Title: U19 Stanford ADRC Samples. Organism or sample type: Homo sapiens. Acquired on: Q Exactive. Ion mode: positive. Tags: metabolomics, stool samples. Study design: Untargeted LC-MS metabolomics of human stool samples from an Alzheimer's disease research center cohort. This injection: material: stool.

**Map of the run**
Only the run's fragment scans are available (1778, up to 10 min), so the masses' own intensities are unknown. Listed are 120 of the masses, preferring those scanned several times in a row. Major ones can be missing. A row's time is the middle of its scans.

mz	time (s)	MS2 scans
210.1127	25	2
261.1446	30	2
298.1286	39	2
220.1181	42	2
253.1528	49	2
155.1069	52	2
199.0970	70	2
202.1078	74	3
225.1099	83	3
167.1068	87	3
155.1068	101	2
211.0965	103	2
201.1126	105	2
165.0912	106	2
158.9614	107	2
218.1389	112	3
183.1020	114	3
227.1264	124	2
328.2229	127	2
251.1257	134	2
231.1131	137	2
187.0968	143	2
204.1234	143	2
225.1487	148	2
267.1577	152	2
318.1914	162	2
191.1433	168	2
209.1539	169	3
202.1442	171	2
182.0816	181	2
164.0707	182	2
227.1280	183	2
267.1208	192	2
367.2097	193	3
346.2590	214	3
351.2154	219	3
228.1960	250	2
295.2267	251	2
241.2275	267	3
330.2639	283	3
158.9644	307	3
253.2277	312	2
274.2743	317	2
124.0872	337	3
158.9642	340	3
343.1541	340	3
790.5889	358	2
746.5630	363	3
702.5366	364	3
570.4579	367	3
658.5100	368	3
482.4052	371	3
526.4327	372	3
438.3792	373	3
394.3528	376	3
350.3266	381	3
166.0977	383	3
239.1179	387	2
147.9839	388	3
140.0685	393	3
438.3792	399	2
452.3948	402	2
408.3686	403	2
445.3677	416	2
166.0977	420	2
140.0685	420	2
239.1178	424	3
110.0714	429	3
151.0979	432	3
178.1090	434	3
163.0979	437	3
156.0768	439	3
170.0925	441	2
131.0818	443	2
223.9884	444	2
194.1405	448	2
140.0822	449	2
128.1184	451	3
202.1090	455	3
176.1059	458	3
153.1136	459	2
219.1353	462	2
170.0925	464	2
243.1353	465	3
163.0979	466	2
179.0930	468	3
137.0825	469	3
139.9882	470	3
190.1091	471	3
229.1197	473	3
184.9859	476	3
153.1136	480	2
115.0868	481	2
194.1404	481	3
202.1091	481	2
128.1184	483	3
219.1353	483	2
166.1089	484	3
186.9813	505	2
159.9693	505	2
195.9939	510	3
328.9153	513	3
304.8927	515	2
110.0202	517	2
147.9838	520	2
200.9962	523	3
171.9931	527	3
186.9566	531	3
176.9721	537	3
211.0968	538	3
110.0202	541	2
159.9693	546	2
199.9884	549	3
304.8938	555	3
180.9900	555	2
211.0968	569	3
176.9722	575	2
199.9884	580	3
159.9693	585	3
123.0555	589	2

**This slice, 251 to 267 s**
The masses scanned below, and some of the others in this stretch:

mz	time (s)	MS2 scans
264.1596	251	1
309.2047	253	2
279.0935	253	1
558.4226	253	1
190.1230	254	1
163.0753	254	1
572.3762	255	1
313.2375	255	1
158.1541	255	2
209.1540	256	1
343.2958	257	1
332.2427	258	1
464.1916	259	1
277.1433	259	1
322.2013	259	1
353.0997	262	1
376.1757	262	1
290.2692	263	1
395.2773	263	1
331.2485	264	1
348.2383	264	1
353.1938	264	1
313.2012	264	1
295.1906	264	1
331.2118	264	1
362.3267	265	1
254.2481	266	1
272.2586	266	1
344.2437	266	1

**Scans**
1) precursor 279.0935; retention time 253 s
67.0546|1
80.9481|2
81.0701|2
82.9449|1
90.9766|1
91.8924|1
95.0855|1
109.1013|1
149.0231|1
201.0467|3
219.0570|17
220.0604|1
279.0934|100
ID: Ion formula probably C18H16OP+.

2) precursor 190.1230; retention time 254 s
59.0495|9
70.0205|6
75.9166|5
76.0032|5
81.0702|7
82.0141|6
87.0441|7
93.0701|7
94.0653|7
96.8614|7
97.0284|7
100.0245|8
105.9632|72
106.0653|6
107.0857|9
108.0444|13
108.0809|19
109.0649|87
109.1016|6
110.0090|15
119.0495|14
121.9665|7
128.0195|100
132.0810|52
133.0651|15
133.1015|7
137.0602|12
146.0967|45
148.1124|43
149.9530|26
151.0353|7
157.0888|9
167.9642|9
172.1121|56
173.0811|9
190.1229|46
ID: Ion C12H16NO+, likely [M+H]+ of C12H15NO; structure open. Estimated probability 0.79.
Chance of each structure for C12H15NO [M+H]+: 4-(4-methylanilino)pent-3-en-2-one, CC(=O)C=C(C)Nc1ccc(C)cc1 (7%) | 4-(3-methylanilino)pent-3-en-2-one, CC(=O)C=C(C)Nc1cccc(C)c1 (3%) | none of these (90%)
Annotated peaks: 190.1229 C12H16NO+ precursor | 172.1121 C12H14N+ (H2O lost) | 148.1124 C10H14N+ (C2H2O lost) | 146.0967 C10H12N+ (C2H4O lost) | 133.1015 C10H13+ (C2H3NO lost) | 133.0651 C9H9O+ (C3H7N lost) | 132.0810 C9H10N+ (C3H6O lost) | 119.0495 C8H7O+ (C4H9N lost) | 109.1016 C8H13+ (C4H3NO lost) | 109.0649 C7H9O+ (C5H7N lost) | 108.0809 C7H10N+ (C5H6O lost) | 108.0444 C6H6NO+ (C6H10 lost) | 107.0857 C8H11+ (C4H5NO lost) | 106.0653 C7H8N+ (C5H8O lost) | 94.0653 C6H8N+ (C6H8O lost) | 93.0701 C7H9+ (C5H7NO lost) | 81.0702 C6H9+ | 59.0495 C3H7O+

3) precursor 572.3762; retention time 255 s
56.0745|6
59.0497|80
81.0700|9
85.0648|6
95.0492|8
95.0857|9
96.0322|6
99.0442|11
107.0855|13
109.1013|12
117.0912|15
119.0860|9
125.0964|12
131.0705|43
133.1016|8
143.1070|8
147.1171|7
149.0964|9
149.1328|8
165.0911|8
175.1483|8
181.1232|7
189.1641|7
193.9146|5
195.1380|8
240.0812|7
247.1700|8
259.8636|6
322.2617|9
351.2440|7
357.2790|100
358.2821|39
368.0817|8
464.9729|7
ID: Low-mass fragments fit 149.1328 C11H17+, 149.0964 C10H13O+, 147.1171 C11H15+, 143.1070 C8H15O2+, 133.1016 C10H13+, 131.0705 C6H11O3+, 125.0964 C8H13O+, 119.0860 C9H11+, 117.0912 C6H13O2+, 109.1013 C8H13+, 107.0855 C8H11+, 99.0442 C5H7O2+, 95.0857 C7H11+, 95.0492 C6H7O+, 85.0648 C5H9O+, 81.0700 C6H9+, 59.0497 C3H7O+.

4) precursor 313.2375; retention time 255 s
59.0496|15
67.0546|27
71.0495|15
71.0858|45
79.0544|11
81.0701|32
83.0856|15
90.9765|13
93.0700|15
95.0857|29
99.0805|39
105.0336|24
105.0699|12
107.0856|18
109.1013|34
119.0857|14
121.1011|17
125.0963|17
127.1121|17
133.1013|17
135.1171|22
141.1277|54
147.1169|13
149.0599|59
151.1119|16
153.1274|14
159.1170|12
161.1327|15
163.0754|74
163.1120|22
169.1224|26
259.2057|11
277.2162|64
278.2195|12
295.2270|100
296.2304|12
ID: Ion C18H33O4+, likely [M+H]+ of C18H32O4; structure open. Estimated probability 0.79.
Annotated peaks: 295.2270 C18H31O3+ (H2O lost) | 277.2162 C18H29O2+ (2 H2O lost) | 259.2057 C18H27O+ (3 H2O lost) | 169.1224 C10H17O2+ | 163.1120 C11H15O+ | 163.0754 C10H11O2+ | 161.1327 C12H17+ | 159.1170 C12H15+ | 153.1274 C10H17O+ | 151.1119 C10H15O+ | 149.0599 C9H9O2+ | 147.1169 C11H15+ | 141.1277 C9H17O+ | 135.1171 C10H15+ | 133.1013 C10H13+ | 127.1121 C8H15O+ | 125.0963 C8H13O+ | 121.1011 C9H13+ | 119.0857 C9H11+ | 109.1013 C8H13+ | 107.0856 C8H11+ | 105.0699 C8H9+ | 105.0336 C7H5O+ | 99.0805 C6H11O+ | 95.0857 C7H11+ | 93.0700 C7H9+ | 83.0856 C6H11+ | 81.0701 C6H9+ | 79.0544 C6H7+ | 71.0858 C5H11+ | 71.0495 C4H7O+ | 67.0546 C5H7+ | 59.0496 C3H7O+

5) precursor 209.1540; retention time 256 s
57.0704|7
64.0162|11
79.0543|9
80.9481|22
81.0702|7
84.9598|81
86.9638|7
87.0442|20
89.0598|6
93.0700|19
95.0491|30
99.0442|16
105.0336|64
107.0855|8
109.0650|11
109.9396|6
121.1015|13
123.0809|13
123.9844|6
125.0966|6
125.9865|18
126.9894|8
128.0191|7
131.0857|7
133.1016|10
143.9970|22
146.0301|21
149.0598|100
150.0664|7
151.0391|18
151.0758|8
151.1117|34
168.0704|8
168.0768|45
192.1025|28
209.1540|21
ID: The ion is C13H21O2+. This scan alone may not settle the call. Much of the strong signal is not assigned to this ion.

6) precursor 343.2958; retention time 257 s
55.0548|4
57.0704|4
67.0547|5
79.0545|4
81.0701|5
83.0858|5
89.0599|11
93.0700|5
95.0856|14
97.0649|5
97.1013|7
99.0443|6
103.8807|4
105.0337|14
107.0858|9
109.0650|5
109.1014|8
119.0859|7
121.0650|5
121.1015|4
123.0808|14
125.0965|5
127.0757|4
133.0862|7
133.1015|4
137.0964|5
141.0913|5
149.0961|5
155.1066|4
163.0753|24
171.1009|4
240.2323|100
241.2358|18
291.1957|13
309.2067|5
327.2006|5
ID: The ion is C19H39N2O3+. Estimated probability 1.00.
Annotated peaks: 240.2323 C15H30NO+ | 163.0753 C10H11O2+ | 155.1066 C9H15O2+ | 149.0961 C10H13O+ | 141.0913 C8H13O2+ | 137.0964 C9H13O+ | 133.1015 C10H13+ | 125.0965 C8H13O+ | 123.0808 C8H11O+ | 121.0650 C8H9O+ | 119.0859 C9H11+ | 109.1014 C8H13+ | 109.0650 C7H9O+ | 107.0858 C8H11+ | 105.0337 C7H5O+ | 99.0443 C5H7O2+ | 97.1013 C7H13+ | 97.0649 C6H9O+ | 95.0856 C7H11+ | 93.0700 C7H9+ | 83.0858 C6H11+ | 81.0701 C6H9+ | 79.0545 C6H7+ | 67.0547 C5H7+

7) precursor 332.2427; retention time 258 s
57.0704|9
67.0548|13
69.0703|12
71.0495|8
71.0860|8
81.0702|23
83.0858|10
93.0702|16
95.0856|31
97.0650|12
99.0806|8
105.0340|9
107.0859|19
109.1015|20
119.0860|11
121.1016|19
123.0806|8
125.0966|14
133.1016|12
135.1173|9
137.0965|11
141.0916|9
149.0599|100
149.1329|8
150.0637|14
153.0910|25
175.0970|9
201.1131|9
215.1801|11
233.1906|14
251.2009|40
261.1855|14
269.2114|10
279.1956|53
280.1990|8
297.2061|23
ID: Tentatively 5-oxoheptadecanedioic acid, O=C(O)CCCCCCCCCCCC(=O)CCCC(=O)O or a related isomer (C17H30O5, [M+NH4]+). Estimated probability 0.51. Likely class: Fatty Acyls.
Annotated peaks: 297.2061 C17H29O4+ (H2O + NH3 lost) | 279.1956 C17H27O3+ (2 H2O + NH3 lost) | 269.2114 C16H29O3+ (CH5NO2 lost) | 261.1855 C17H25O2+ | 251.2009 C16H27O2+ | 233.1906 C16H25O+ | 215.1801 C16H23+ | 201.1131 C10H17O4+ | 175.0970 C8H15O4+ | 153.0910 C9H13O2+ | 149.1329 C11H17+ | 149.0599 C9H9O2+ | 141.0916 C8H13O2+ | 137.0965 C9H13O+ | 135.1173 C10H15+ | 133.1016 C10H13+ | 125.0966 C8H13O+ | 123.0806 C8H11O+ | 121.1016 C9H13+ | 119.0860 C9H11+ | 109.1015 C8H13+ | 107.0859 C8H11+ | 105.0340 C7H5O+ | 99.0806 C6H11O+ | 97.0650 C6H9O+ | 95.0856 C7H11+ | 93.0702 C7H9+ | 83.0858 C6H11+ | 81.0702 C6H9+ | 71.0860 C5H11+ | 71.0495 C4H7O+ | 69.0703 C5H9+ | 67.0548 C5H7+ | 57.0704 C4H9+

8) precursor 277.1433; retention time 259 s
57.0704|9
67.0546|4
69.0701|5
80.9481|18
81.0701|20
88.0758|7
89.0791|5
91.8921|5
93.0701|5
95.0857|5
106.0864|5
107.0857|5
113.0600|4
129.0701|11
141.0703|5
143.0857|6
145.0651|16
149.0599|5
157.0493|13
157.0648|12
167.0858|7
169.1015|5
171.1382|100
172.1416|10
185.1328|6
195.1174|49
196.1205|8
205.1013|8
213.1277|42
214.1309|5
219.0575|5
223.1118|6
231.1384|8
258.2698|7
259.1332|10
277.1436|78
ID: The ion is C16H21O4+. Estimated probability 0.90.
Annotated peaks: 277.1436 C16H21O4+ precursor | 259.1332 C16H19O3+ (H2O lost) | 231.1384 C15H19O2+ (CH2O2 lost) | 223.1118 C16H15O+ (3 H2O lost) | 213.1277 C15H17O+ (CH2O2 + H2O lost) | 205.1013 C16H13+ | 195.1174 C15H15+ | 185.1328 C14H17+ (C2H4O4 lost) | 169.1015 C13H13+ | 167.0858 C13H11+ | 157.0648 C11H9O+ | 157.0493 C7H9O4+ | 149.0599 C9H9O2+ | 145.0651 C10H9O+ | 143.0857 C11H11+ | 141.0703 C11H9+ | 129.0701 C10H9+ | 113.0600 C6H9O2+ | 107.0857 C8H11+ | 95.0857 C7H11+ | 93.0701 C7H9+ | 81.0701 C6H9+ | 69.0701 C5H9+ | 67.0546 C5H7+ | 57.0704 C4H9+

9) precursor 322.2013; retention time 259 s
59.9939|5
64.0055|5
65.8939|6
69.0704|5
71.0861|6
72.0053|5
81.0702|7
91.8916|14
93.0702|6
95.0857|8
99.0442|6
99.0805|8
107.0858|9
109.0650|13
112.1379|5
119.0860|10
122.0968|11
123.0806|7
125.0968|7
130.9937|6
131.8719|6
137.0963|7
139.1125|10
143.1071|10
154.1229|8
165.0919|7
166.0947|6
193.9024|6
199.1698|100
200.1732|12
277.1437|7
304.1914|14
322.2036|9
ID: The ion is C18H28NO4+. Estimated probability 0.93.
Annotated peaks: 322.2036 C18H28NO4+ precursor | 304.1914 C18H26NO3+ (H2O lost) | 277.1437 C16H21O4+ (C2H7N lost) | 199.1698 C12H23O2+ | 165.0919 C10H13O2+ | 154.1229 C9H16NO+ | 143.1071 C8H15O2+ | 139.1125 C9H15O+ | 137.0963 C9H13O+ | 125.0968 C8H13O+ | 123.0806 C8H11O+ | 122.0968 C8H12N+ | 119.0860 C9H11+ | 109.0650 C7H9O+ | 107.0858 C8H11+ | 99.0805 C6H11O+ | 99.0442 C5H7O2+ | 95.0857 C7H11+ | 93.0702 C7H9+ | 81.0702 C6H9+ | 71.0861 C5H11+ | 69.0704 C5H9+

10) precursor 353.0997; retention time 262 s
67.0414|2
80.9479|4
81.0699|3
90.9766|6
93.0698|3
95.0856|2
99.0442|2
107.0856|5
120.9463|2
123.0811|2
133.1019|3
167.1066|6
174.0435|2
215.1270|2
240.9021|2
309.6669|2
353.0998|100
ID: Ion C18H18NaO6+, likely [M+Na]+ of C18H18O6; structure open. Estimated probability 0.72.
Annotated peaks: 353.0998 C18H18NaO6+ precursor | 167.1066 C10H15O2+ | 133.1019 C10H13+ | 123.0811 C8H11O+ | 107.0856 C8H11+ | 99.0442 C5H7O2+ | 95.0856 C7H11+ | 93.0698 C7H9+ | 81.0699 C6H9+

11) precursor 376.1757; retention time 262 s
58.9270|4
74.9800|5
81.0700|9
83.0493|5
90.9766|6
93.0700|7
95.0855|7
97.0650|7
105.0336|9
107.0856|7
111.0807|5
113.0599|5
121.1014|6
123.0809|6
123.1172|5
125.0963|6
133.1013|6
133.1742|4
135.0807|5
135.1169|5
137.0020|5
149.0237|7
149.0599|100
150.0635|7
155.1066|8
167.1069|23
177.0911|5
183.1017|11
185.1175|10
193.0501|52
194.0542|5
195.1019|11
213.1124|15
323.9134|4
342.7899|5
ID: Ion formula probably C20H26NO6+. Estimated probability 0.69.
Annotated peaks: 213.1124 C11H17O4+ | 195.1019 C11H15O3+ | 193.0501 C10H9O4+ | 185.1175 C10H17O3+ | 183.1017 C10H15O3+ | 177.0911 C11H13O2+ | 167.1069 C10H15O2+ | 155.1066 C9H15O2+ | 149.0599 C9H9O2+ | 149.0237 C8H5O3+ | 135.1169 C10H15+ | 135.0807 C9H11O+ | 133.1013 C10H13+ | 125.0963 C8H13O+ | 123.1172 C9H15+ | 123.0809 C8H11O+ | 121.1014 C9H13+ | 113.0599 C6H9O2+ | 111.0807 C7H11O+ | 107.0856 C8H11+ | 105.0336 C7H5O+ | 97.0650 C6H9O+ | 95.0855 C7H11+ | 93.0700 C7H9+ | 83.0493 C5H7O+ | 81.0700 C6H9+

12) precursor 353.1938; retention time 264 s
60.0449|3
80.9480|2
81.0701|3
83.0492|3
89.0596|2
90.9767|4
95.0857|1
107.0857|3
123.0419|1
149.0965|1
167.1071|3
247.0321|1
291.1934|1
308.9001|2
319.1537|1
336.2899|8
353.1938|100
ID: The ion is C17H30NaO6+. This ion alone may not settle the call.

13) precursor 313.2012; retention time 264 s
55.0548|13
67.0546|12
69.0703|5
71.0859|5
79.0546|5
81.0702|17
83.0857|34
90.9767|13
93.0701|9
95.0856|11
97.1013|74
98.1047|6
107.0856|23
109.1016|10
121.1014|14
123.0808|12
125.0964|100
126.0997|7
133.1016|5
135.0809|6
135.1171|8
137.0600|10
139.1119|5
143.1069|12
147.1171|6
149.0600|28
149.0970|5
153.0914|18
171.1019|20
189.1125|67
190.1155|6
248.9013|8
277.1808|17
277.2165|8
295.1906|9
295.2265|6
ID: Ion formula probably C17H29O5+. Estimated probability 0.88.
Annotated peaks: 295.1906 C17H27O4+ (H2O lost) | 277.1808 C17H25O3+ (2 H2O lost) | 189.1125 C9H17O4+ | 171.1019 C9H15O3+ | 153.0914 C9H13O2+ | 149.0970 C10H13O+ | 149.0600 C9H9O2+ | 147.1171 C11H15+ | 143.1069 C8H15O2+ | 139.1119 C9H15O+ | 137.0600 C8H9O2+ | 135.1171 C10H15+ | 135.0809 C9H11O+ | 133.1016 C10H13+ | 125.0964 C8H13O+ | 123.0808 C8H11O+ | 121.1014 C9H13+ | 109.1016 C8H13+ | 107.0856 C8H11+ | 97.1013 C7H13+ | 95.0856 C7H11+ | 93.0701 C7H9+ | 83.0857 C6H11+ | 81.0702 C6H9+ | 79.0546 C6H7+ | 71.0859 C5H11+ | 69.0703 C5H9+ | 67.0546 C5H7+ | 55.0548 C4H7+

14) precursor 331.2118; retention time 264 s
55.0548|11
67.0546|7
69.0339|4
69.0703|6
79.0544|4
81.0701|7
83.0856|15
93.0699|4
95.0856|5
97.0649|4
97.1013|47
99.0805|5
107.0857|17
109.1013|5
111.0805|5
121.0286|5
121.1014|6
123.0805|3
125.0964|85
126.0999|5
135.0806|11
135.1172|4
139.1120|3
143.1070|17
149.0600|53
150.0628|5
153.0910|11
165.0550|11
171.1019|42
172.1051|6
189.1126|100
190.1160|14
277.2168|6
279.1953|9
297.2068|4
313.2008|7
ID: Ion C17H31O6+, likely [M+H]+ of C17H30O6; structure open. Estimated probability 0.95.
Chance of each structure for C17H30O6 [M+H]+: O=C(O)CCCCCCCOC(=O)CCCCCCCC(=O)O (in silico) (10%) | none of these (90%)
Annotated peaks: 313.2008 C17H29O5+ (H2O lost) | 189.1126 C9H17O4+ | 171.1019 C9H15O3+ | 165.0550 C9H9O3+ | 153.0910 C9H13O2+ | 149.0600 C9H9O2+ | 143.1070 C8H15O2+ | 135.1172 C10H15+ | 135.0806 C9H11O+ | 125.0964 C8H13O+ | 121.1014 C9H13+ | 121.0286 C7H5O2+ | 111.0805 C7H11O+ | 109.1013 C8H13+ | 107.0857 C8H11+ | 99.0805 C6H11O+ | 97.1013 C7H13+ | 95.0856 C7H11+ | 93.0699 C7H9+ | 83.0856 C6H11+ | 81.0701 C6H9+ | 79.0544 C6H7+ | 69.0703 C5H9+ | 67.0546 C5H7+ | 55.0548 C4H7+

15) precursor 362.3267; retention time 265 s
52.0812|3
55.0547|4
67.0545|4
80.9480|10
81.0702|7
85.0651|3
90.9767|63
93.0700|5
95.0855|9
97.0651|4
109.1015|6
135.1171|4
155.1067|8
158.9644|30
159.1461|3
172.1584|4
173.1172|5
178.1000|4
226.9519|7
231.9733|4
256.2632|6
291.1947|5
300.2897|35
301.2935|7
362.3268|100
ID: Ion formula probably C20H44NO4+.

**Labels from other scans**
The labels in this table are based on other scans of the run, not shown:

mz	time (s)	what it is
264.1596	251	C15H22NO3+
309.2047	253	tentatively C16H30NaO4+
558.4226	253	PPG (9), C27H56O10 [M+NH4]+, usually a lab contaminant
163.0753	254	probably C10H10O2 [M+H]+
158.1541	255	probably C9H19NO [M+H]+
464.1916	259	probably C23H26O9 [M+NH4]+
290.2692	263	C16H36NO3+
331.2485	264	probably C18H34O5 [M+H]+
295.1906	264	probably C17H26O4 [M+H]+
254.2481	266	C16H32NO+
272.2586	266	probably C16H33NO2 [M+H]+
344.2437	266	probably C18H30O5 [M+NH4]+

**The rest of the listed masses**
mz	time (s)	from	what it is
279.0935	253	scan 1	tentatively C18H16OP+
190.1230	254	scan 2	probably C12H15NO [M+H]+
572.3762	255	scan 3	unlabelled
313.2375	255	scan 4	probably C18H32O4 [M+H]+
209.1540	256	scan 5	probably C13H21O2+ (the spectrum may be mixed)
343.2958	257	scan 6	C19H39N2O3+
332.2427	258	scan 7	tentatively 5-oxoheptadecanedioic acid or an isomer, C17H30O5 [M+NH4]+
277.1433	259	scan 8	C16H21O4+
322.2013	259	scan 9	C18H28NO4+
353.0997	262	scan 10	probably C18H18O6 [M+Na]+
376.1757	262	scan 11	tentatively C20H26NO6+
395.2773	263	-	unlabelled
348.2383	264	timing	probably [M+NH4]+ of the molecule that gives 331.2118 (C17H30O6)
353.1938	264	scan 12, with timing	probably [M+Na]+ of the molecule that gives 331.2118 (C17H30O6)
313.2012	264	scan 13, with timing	probably [M+H-H2O]+ of the molecule that gives 331.2118 (C17H30O6)
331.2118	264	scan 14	probably C17H30O6 [M+H]+
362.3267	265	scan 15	tentatively C20H44NO4+

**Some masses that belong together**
- At 264 s, 4 masses probably come from one molecule, C17H30O6: 331.2118 [M+H]+, 353.1938 [M+Na]+, 348.2383 [M+NH4]+ and 313.2012 [M+H-H2O]+.